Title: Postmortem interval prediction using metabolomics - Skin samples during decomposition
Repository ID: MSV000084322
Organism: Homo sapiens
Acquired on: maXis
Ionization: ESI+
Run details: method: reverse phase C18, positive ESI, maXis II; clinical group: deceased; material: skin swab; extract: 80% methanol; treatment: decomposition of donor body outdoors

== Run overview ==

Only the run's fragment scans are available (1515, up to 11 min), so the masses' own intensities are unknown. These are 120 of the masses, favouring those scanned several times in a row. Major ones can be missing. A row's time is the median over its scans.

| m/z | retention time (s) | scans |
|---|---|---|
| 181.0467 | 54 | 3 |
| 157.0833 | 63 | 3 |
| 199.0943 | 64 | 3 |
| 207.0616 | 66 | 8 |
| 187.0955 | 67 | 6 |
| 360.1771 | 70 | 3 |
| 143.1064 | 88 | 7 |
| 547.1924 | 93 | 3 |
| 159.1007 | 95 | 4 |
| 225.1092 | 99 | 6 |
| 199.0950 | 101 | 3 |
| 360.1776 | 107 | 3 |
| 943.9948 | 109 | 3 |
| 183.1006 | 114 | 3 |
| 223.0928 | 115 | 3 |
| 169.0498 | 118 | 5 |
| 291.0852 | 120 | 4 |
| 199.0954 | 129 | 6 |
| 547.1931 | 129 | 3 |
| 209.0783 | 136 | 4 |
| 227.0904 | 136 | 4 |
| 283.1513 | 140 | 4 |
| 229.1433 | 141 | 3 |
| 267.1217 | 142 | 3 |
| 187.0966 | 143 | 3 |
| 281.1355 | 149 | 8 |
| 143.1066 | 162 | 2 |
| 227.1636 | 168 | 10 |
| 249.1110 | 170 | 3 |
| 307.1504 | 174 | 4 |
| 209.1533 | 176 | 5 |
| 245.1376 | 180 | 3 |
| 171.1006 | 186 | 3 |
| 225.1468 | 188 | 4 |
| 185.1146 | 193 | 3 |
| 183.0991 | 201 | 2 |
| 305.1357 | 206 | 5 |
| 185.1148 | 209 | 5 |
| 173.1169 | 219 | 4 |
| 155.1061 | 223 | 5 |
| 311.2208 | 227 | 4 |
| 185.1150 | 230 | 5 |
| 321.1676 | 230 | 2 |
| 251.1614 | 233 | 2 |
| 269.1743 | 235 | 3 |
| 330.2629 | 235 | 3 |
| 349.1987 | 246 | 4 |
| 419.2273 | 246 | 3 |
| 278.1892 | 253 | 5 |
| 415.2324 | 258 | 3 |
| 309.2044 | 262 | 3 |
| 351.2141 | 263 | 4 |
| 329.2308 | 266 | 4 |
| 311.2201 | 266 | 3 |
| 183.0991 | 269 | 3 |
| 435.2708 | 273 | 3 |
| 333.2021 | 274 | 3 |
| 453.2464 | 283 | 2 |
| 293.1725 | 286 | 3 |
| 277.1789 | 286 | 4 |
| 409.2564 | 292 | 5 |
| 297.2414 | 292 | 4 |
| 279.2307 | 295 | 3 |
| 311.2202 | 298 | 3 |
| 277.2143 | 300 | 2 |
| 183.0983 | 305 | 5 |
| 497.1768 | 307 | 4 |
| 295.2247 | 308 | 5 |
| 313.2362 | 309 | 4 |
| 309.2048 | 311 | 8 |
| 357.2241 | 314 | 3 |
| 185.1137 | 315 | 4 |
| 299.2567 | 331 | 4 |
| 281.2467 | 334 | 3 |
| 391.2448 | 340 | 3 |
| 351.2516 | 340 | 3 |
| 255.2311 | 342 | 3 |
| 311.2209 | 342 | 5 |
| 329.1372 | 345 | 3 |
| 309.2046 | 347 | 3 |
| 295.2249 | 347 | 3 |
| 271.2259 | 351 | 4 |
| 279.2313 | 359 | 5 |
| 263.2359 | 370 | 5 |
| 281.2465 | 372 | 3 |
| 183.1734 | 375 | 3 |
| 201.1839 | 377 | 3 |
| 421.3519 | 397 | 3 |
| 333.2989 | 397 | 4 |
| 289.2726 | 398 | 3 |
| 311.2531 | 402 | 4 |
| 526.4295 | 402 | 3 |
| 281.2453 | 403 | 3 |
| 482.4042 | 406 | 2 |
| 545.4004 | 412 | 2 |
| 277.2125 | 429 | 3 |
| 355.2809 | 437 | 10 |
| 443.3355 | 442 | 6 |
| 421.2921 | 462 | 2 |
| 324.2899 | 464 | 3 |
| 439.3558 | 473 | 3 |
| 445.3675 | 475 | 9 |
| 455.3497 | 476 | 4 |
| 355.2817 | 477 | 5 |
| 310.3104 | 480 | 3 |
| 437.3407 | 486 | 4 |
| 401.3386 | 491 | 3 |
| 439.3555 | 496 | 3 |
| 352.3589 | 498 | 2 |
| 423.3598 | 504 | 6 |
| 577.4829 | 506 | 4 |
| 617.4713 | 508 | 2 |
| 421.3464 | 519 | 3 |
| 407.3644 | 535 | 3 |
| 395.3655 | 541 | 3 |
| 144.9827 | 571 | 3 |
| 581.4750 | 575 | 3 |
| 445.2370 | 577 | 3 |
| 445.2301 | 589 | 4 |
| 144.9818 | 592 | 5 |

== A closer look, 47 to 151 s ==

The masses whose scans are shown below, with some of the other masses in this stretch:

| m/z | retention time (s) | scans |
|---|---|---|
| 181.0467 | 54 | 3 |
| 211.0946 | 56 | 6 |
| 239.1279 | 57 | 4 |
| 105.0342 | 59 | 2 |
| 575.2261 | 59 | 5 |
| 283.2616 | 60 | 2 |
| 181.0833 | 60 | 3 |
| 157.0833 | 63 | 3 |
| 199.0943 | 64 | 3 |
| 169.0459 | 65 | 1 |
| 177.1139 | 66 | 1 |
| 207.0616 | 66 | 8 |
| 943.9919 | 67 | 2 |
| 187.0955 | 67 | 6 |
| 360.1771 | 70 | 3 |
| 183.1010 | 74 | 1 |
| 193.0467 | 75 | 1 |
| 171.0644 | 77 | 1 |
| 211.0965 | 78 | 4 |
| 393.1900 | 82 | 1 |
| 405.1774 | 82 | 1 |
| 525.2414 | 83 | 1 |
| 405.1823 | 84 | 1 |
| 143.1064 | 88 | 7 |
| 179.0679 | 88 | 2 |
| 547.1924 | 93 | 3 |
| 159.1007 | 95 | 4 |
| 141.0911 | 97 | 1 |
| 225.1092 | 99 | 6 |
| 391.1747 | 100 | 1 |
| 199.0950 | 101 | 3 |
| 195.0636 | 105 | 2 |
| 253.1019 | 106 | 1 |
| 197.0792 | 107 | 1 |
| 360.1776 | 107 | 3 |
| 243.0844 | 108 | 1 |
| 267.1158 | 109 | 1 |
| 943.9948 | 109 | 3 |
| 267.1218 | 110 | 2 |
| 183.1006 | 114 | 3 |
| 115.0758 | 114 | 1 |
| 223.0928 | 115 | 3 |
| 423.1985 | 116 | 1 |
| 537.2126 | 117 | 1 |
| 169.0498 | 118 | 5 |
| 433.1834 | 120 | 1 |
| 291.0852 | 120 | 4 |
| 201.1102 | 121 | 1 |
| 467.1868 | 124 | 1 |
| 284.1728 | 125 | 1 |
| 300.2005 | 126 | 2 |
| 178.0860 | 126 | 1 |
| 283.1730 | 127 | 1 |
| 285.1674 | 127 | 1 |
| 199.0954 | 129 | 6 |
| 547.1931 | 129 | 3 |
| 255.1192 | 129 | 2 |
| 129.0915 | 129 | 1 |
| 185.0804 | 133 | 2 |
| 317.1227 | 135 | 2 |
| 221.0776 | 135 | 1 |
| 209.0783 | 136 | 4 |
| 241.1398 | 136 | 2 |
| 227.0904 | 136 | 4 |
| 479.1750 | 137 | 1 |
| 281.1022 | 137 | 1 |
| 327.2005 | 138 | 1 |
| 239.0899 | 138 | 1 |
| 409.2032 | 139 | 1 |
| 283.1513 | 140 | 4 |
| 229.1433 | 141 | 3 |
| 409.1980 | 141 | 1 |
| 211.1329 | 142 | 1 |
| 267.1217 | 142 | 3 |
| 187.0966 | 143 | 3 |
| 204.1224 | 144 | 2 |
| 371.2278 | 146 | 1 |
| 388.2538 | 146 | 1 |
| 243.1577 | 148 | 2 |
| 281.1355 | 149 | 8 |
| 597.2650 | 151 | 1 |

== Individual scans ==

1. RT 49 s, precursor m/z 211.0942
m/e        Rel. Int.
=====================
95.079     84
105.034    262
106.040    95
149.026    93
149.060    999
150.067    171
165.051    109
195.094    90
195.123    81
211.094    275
[M+H]+ of C11H14O4, probably 2-(2-Hydroxyethoxy)ethyl benzoate, O=C(OCCOCCO)c1ccccc1. (p = 0.76). Likely class: Benzene and substituted derivatives. A better scan would help confirm this.
Annotated peaks: 149.060 = C9H9O2+ loss of C2H6O2; 105.034 = C7H5O+ benzoyl
Chance of each structure for C11H14O4 [M+H]+: 2-(2-Hydroxyethoxy)ethyl benzoate, O=C(OCCOCCO)c1ccccc1 76%; not listed 24%

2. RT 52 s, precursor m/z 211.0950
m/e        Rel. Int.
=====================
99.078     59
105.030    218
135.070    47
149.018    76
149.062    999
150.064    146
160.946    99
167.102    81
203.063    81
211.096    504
Ion formula C11H15O4+; adduct and structure open. A better scan would help confirm this. Some main peaks are unassigned, so the spectrum may be mixed.

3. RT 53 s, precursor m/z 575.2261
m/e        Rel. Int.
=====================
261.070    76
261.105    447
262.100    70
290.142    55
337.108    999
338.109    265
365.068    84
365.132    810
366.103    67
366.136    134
C31H36NaO9+; most likely C31H36O9 as [M+Na]+. No structure assigned. A better scan would help confirm this. (p = 0.73).
Annotated peaks: 365.132 = C20H22NaO5+; 365.068 = C20H13O7+

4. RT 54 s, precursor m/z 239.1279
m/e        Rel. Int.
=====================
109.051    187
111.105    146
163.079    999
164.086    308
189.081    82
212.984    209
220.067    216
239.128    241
Tentative composition C13H19O4+. A better scan would help confirm this. Some main peaks are unassigned, so the spectrum may be mixed.

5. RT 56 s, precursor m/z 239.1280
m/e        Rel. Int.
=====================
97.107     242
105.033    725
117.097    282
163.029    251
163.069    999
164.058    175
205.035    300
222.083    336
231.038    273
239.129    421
Ion formula C13H19O4+; adduct and structure open. A better scan would help confirm this.

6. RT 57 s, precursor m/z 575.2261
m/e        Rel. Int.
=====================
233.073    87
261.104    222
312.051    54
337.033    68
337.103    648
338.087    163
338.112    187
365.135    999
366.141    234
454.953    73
C31H36NaO9+; most likely C31H36O9 as [M+Na]+. No structure assigned. A better scan would help confirm this. (p = 0.72)

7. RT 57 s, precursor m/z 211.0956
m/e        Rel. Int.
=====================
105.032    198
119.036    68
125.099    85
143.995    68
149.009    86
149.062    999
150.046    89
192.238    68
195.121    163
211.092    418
Ion formula C11H15O4+; adduct and structure open. A better scan would help confirm this. Some main peaks are unassigned, so the spectrum may be mixed.

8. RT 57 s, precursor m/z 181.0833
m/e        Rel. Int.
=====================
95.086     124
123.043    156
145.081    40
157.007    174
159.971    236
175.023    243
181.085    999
Tentative composition C10H13O3+. A better scan would help confirm this.

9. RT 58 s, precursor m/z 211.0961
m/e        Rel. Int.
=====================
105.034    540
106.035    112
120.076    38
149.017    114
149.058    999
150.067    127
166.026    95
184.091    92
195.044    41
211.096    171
[M+H]+ of C11H14O4, probably 2-(2-Hydroxyethoxy)ethyl benzoate, O=C(OCCOCCO)c1ccccc1. (p = 0.74). Likely class: Benzene and substituted derivatives.
Annotated peaks: 211.096 = C11H15O4+ (precursor); 149.058 = C9H9O2+ loss of C2H6O2; 105.034 = C7H5O+ benzoyl
Chance of each structure for C11H14O4 [M+H]+: 2-(2-Hydroxyethoxy)ethyl benzoate, O=C(OCCOCCO)c1ccccc1 74%; not listed 26%

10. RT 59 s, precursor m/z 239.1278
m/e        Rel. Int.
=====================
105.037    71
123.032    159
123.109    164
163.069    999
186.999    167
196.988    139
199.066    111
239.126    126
Ion formula C13H19O4+; adduct and structure open. A better scan would help confirm this. Some main peaks are unassigned, so the spectrum may be mixed.

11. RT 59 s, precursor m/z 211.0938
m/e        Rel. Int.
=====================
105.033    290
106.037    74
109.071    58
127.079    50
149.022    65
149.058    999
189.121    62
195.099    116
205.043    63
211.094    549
[M+H]+ of C11H14O4, probably 2-(2-Hydroxyethoxy)ethyl benzoate, O=C(OCCOCCO)c1ccccc1. A better scan would help confirm this. (p = 0.71).
Annotated peaks: 211.094 = C11H15O4+ (precursor); 149.058 = C9H9O2+ loss of C2H6O2; 149.022 = C8H5O3+; 105.033 = C7H5O+ benzoyl
Chance of each structure for C11H14O4 [M+H]+: 2-(2-Hydroxyethoxy)ethyl benzoate, O=C(OCCOCCO)c1ccccc1 71%; not listed 29%

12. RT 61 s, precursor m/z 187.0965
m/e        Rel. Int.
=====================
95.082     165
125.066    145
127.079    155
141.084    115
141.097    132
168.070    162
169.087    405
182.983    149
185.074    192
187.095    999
Tentative composition C9H15O4+. A better scan would help confirm this.

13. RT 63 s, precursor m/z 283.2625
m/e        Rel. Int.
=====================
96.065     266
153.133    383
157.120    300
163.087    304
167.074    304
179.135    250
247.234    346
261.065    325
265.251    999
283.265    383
Tentative composition C18H35O2+. Some main peaks are unassigned, so the spectrum may be mixed.

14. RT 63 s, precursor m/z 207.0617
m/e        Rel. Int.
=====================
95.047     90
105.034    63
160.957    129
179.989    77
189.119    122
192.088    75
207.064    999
Tentative composition C9H12NaO4+. A better scan would help confirm this.

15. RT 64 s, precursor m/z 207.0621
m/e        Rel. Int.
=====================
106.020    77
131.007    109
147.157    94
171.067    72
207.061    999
Tentative composition C9H12NaO4+. A better scan would help confirm this.

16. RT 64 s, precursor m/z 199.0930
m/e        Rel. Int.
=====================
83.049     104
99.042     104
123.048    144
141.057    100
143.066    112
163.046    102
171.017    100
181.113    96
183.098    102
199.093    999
Ion formula C8H16NaO4+; adduct and structure open. This ion alone may not settle the call.

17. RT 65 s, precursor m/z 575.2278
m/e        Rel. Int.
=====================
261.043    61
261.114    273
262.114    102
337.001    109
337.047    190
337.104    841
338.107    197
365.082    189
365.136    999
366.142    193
C31H36NaO9+; most likely C31H36O9 as [M+Na]+. No structure assigned. A better scan would help confirm this. (p = 0.74).
Annotated peaks: 365.082 = C15H18NaO9+; 261.114 = C15H17O4+

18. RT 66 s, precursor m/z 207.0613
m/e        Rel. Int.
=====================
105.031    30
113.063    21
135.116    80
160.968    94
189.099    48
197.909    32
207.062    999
Tentative composition C9H12NaO4+. A better scan would help confirm this.

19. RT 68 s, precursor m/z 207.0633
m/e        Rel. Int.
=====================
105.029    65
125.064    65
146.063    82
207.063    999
Tentative composition C9H12NaO4+. A better scan would help confirm this.

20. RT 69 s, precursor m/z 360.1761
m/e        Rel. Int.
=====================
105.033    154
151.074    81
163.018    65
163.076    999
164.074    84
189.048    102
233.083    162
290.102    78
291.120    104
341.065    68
Tentatively Di(propylene glycol) dibenzoate, CC(COCC(C)OC(=O)c1ccccc1)OC(=O)c1ccccc1 or a related isomer (C20H22O5, [M+NH4]+). (p = 0.52).
Annotated peaks: 291.120 = C16H19O5+ loss of C4H7N; 290.102 = C15H16NO5+ loss of C5H10; 233.083 = C13H13O4+; 163.076 = C10H11O2+; 151.074 = C9H11O2+; 105.033 = C7H5O+
Chance of each structure for C20H22O5 [M+NH4]+: Di(propylene glycol) dibenzoate, CC(COCC(C)OC(=O)c1ccccc1)OC(=O)c1ccccc1 47%; not listed 53%

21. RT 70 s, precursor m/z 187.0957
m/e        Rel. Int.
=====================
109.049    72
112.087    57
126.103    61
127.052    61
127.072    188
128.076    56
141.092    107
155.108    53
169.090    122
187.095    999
Tentative composition C9H15O4+. A better scan would help confirm this.

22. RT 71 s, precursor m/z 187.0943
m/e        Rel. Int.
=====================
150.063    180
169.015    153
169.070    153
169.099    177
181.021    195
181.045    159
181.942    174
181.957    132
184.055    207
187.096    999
Tentative composition C9H15O4+. A better scan would help confirm this. Some main peaks are unassigned, so the spectrum may be mixed.

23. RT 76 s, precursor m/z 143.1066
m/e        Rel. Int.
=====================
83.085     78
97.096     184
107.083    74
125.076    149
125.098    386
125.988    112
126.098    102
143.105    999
Losses from the precursor: C2H4O2 to 83.085. By mass alone: 125.098 C8H13O+, 83.085 C6H11+. No formula scored well. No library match.

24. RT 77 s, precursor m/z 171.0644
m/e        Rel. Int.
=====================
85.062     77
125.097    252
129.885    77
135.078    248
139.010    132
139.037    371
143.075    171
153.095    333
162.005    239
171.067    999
Tentative composition C8H11O4+. A better scan would help confirm this.

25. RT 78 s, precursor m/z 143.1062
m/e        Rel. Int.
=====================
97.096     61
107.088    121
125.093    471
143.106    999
Tentative composition C8H15O2+. A better scan would help confirm this.

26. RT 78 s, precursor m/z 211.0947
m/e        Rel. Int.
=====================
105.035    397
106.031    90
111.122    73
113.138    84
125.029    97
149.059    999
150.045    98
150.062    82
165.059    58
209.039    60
[M+H]+ of C11H14O4, probably 2-(2-Hydroxyethoxy)ethyl benzoate, O=C(OCCOCCO)c1ccccc1. (p = 0.75). Likely class: Benzene and substituted derivatives. A better scan would help confirm this.
Annotated peaks: 149.059 = C9H9O2+ loss of C2H6O2; 105.035 = C7H5O+ benzoyl
Chance of each structure for C11H14O4 [M+H]+: 2-(2-Hydroxyethoxy)ethyl benzoate, O=C(OCCOCCO)c1ccccc1 75%; not listed 25%

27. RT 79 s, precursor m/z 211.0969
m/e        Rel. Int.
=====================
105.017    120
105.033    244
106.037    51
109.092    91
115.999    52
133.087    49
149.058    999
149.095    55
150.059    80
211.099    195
[M+H]+ of C11H14O4, probably 2-(2-Hydroxyethoxy)ethyl benzoate, O=C(OCCOCCO)c1ccccc1. (p = 0.73).
Annotated peaks: 211.099 = C11H15O4+ (precursor); 149.095 = C10H13O+ loss of CH2O3; 149.058 = C9H9O2+ loss of C2H6O2; 105.033 = C7H5O+ benzoyl; 105.017 = C3H5O4+
Chance of each structure for C11H14O4 [M+H]+: 2-(2-Hydroxyethoxy)ethyl benzoate, O=C(OCCOCCO)c1ccccc1 73%; not listed 27%

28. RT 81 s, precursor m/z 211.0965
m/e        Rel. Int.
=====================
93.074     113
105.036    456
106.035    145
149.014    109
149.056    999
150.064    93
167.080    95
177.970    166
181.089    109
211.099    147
Ion formula C11H15O4+; adduct and structure open. A better scan would help confirm this. Some main peaks are unassigned, so the spectrum may be mixed.

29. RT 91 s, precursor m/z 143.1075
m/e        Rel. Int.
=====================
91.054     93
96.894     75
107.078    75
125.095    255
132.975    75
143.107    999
Tentative composition C8H15O2+. (p = 0.68).
Annotated peaks: 143.107 = C8H15O2+ (precursor); 125.095 = C8H13O+ loss of H2O; 91.054 = C7H7+
Chance of each structure for C8H14O2 [M+H]+: CCCC1CCCC(=O)O1 25%; 4-oxo-2-propan-2-ylpentanal, CC(=O)CC(C=O)C(C)C 4%; not listed 71%

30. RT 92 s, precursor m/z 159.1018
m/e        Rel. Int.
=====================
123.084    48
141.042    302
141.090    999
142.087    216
C8H15O3+; most likely C8H14O3 as [M+H]+. No structure assigned. (p = 0.88).
Annotated peaks: 141.090 = C8H13O2+ loss of H2O

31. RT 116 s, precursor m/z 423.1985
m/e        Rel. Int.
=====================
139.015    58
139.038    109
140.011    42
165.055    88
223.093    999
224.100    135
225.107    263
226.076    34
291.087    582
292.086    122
Tentative composition C20H32NaO8+. (p = 0.86). Likely class: Macrolides and analogues.
Annotated peaks: 291.087 = C13H16NaO6+; 223.093 = C10H16NaO4+; 165.055 = C9H9O3+

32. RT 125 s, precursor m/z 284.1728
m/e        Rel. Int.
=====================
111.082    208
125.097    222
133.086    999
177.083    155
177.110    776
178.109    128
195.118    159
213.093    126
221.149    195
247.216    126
No formula scored well. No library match.

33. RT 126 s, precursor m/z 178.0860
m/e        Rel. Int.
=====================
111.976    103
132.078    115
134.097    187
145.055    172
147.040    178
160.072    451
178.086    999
Tentative composition C10H12NO2+. A better scan would help confirm this.

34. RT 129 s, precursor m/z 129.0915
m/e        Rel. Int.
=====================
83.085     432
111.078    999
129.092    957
Ion formula C7H13O2+; adduct and structure open. A better scan would help confirm this.

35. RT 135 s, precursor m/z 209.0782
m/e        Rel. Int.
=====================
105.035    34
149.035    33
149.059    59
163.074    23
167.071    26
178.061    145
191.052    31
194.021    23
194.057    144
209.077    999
Losses from the precursor: CH2O2 to 163.074, C2H4O2 to 149.059. Tentative formulas, best first: C11H13O4+, score 0.50. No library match.

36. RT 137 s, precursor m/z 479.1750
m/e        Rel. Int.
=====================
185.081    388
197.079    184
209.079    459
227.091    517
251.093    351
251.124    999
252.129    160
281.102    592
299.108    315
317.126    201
Ion formula C20H31O13+; adduct and structure open. (p = 1.00). Likely class: Organooxygen compounds.
Annotated peaks: 317.126 = C14H21O8+; 281.102 = C14H17O6+; 251.093 = C13H15O5+; 227.091 = C11H15O5+; 209.079 = C11H13O4+; 197.079 = C10H13O4+; 185.081 = C9H13O4+

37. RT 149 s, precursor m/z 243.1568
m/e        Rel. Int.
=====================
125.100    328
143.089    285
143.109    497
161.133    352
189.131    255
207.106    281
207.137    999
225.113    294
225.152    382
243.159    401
Tentative composition C13H23O4+. A better scan would help confirm this. Some main peaks are unassigned, so the spectrum may be mixed.

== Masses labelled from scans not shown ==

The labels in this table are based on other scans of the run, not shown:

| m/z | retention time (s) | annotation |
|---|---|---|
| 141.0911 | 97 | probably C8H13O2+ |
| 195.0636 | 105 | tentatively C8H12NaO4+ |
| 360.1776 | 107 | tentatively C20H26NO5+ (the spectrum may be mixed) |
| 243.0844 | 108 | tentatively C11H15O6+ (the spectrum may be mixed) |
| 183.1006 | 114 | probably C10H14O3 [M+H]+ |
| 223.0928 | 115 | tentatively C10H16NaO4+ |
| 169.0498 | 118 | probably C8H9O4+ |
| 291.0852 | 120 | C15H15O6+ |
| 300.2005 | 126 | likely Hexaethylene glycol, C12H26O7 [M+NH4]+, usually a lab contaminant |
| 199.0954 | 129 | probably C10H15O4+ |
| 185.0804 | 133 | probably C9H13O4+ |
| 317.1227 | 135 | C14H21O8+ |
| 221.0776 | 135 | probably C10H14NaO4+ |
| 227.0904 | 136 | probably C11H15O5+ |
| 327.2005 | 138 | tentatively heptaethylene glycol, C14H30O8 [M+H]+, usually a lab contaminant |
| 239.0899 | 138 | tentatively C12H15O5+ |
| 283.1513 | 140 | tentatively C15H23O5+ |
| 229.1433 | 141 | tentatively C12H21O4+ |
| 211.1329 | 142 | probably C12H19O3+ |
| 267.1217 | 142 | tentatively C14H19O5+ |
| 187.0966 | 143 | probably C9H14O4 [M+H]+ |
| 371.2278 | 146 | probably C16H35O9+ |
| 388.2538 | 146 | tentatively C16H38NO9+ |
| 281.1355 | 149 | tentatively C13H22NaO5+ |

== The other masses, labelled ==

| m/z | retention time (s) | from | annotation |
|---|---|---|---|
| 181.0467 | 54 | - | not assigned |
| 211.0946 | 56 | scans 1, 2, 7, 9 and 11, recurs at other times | likely 2-(2-Hydroxyethoxy)ethyl benzoate, C11H14O4 [M+H]+, usually a lab contaminant (perhaps background, or a peak's tail) |
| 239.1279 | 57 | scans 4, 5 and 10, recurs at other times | tentatively C13H19O4+ (the spectrum may be mixed) (perhaps background, or a peak's tail) |
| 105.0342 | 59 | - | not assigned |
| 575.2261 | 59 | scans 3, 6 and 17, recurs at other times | probably C31H36O9 [M+Na]+ (perhaps background, or a peak's tail) |
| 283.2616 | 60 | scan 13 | tentatively C18H35O2+ (the spectrum may be mixed) |
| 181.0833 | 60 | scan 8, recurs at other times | tentatively C10H13O3+ (perhaps background, or a peak's tail) |
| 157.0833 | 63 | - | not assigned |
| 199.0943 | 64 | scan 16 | probably C8H16NaO4+ |
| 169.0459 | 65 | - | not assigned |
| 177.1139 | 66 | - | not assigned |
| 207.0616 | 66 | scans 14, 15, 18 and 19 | tentatively C9H12NaO4+ |
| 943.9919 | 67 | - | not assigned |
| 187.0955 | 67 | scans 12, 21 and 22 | tentatively C9H15O4+ |
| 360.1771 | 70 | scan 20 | tentatively Di(propylene glycol) dibenzoate or an isomer, C20H22O5 [M+NH4]+, usually a lab contaminant |
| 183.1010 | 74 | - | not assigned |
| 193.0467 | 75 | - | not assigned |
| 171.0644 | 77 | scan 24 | tentatively C8H11O4+ |
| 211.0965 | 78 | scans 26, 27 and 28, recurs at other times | likely 2-(2-Hydroxyethoxy)ethyl benzoate, C11H14O4 [M+H]+, usually a lab contaminant (perhaps background, or a peak's tail) |
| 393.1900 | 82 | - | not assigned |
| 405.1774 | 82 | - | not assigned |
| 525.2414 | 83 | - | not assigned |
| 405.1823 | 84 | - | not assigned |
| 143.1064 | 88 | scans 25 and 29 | tentatively C8H15O2+ |
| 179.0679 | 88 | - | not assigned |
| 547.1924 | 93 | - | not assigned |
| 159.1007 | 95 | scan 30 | probably C8H14O3 [M+H]+ |
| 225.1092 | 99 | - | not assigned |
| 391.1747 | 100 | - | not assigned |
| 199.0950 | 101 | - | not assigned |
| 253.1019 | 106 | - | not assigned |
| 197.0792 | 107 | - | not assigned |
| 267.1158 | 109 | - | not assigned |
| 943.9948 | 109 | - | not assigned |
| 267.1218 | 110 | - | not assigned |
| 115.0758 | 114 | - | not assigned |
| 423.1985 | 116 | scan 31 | tentatively C20H32NaO8+ |
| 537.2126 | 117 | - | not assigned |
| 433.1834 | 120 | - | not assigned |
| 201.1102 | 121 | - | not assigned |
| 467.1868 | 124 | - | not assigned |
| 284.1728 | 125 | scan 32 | not assigned |
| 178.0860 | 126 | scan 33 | tentatively C10H12NO2+ |
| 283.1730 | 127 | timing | probably [M+H]+ of the molecule that gives 300.2005 (likely Hexaethylene glycol), usually a lab contaminant |
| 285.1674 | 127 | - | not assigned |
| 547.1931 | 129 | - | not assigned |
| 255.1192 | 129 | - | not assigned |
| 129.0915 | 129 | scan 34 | probably C7H13O2+ |
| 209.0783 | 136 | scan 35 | not assigned |
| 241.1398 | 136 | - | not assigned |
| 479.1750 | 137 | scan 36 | C20H31O13+ |
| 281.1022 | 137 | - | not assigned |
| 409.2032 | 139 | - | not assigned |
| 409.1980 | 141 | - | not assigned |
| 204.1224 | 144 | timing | probably [M+NH4]+ of the molecule that gives 187.0966 (C9H14O4) |
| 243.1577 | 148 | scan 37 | tentatively C13H23O4+ (the spectrum may be mixed) |
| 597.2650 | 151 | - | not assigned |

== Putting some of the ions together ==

- At 126 s, 2 masses probably come from one molecule, likely Hexaethylene glycol (C12H26O7), usually a lab contaminant: 300.2005 [M+NH4]+ and 283.1730 [M+H]+.
- At 143 s, 2 masses probably come from one molecule, C9H14O4: 187.0966 [M+H]+ and 204.1224 [M+NH4]+.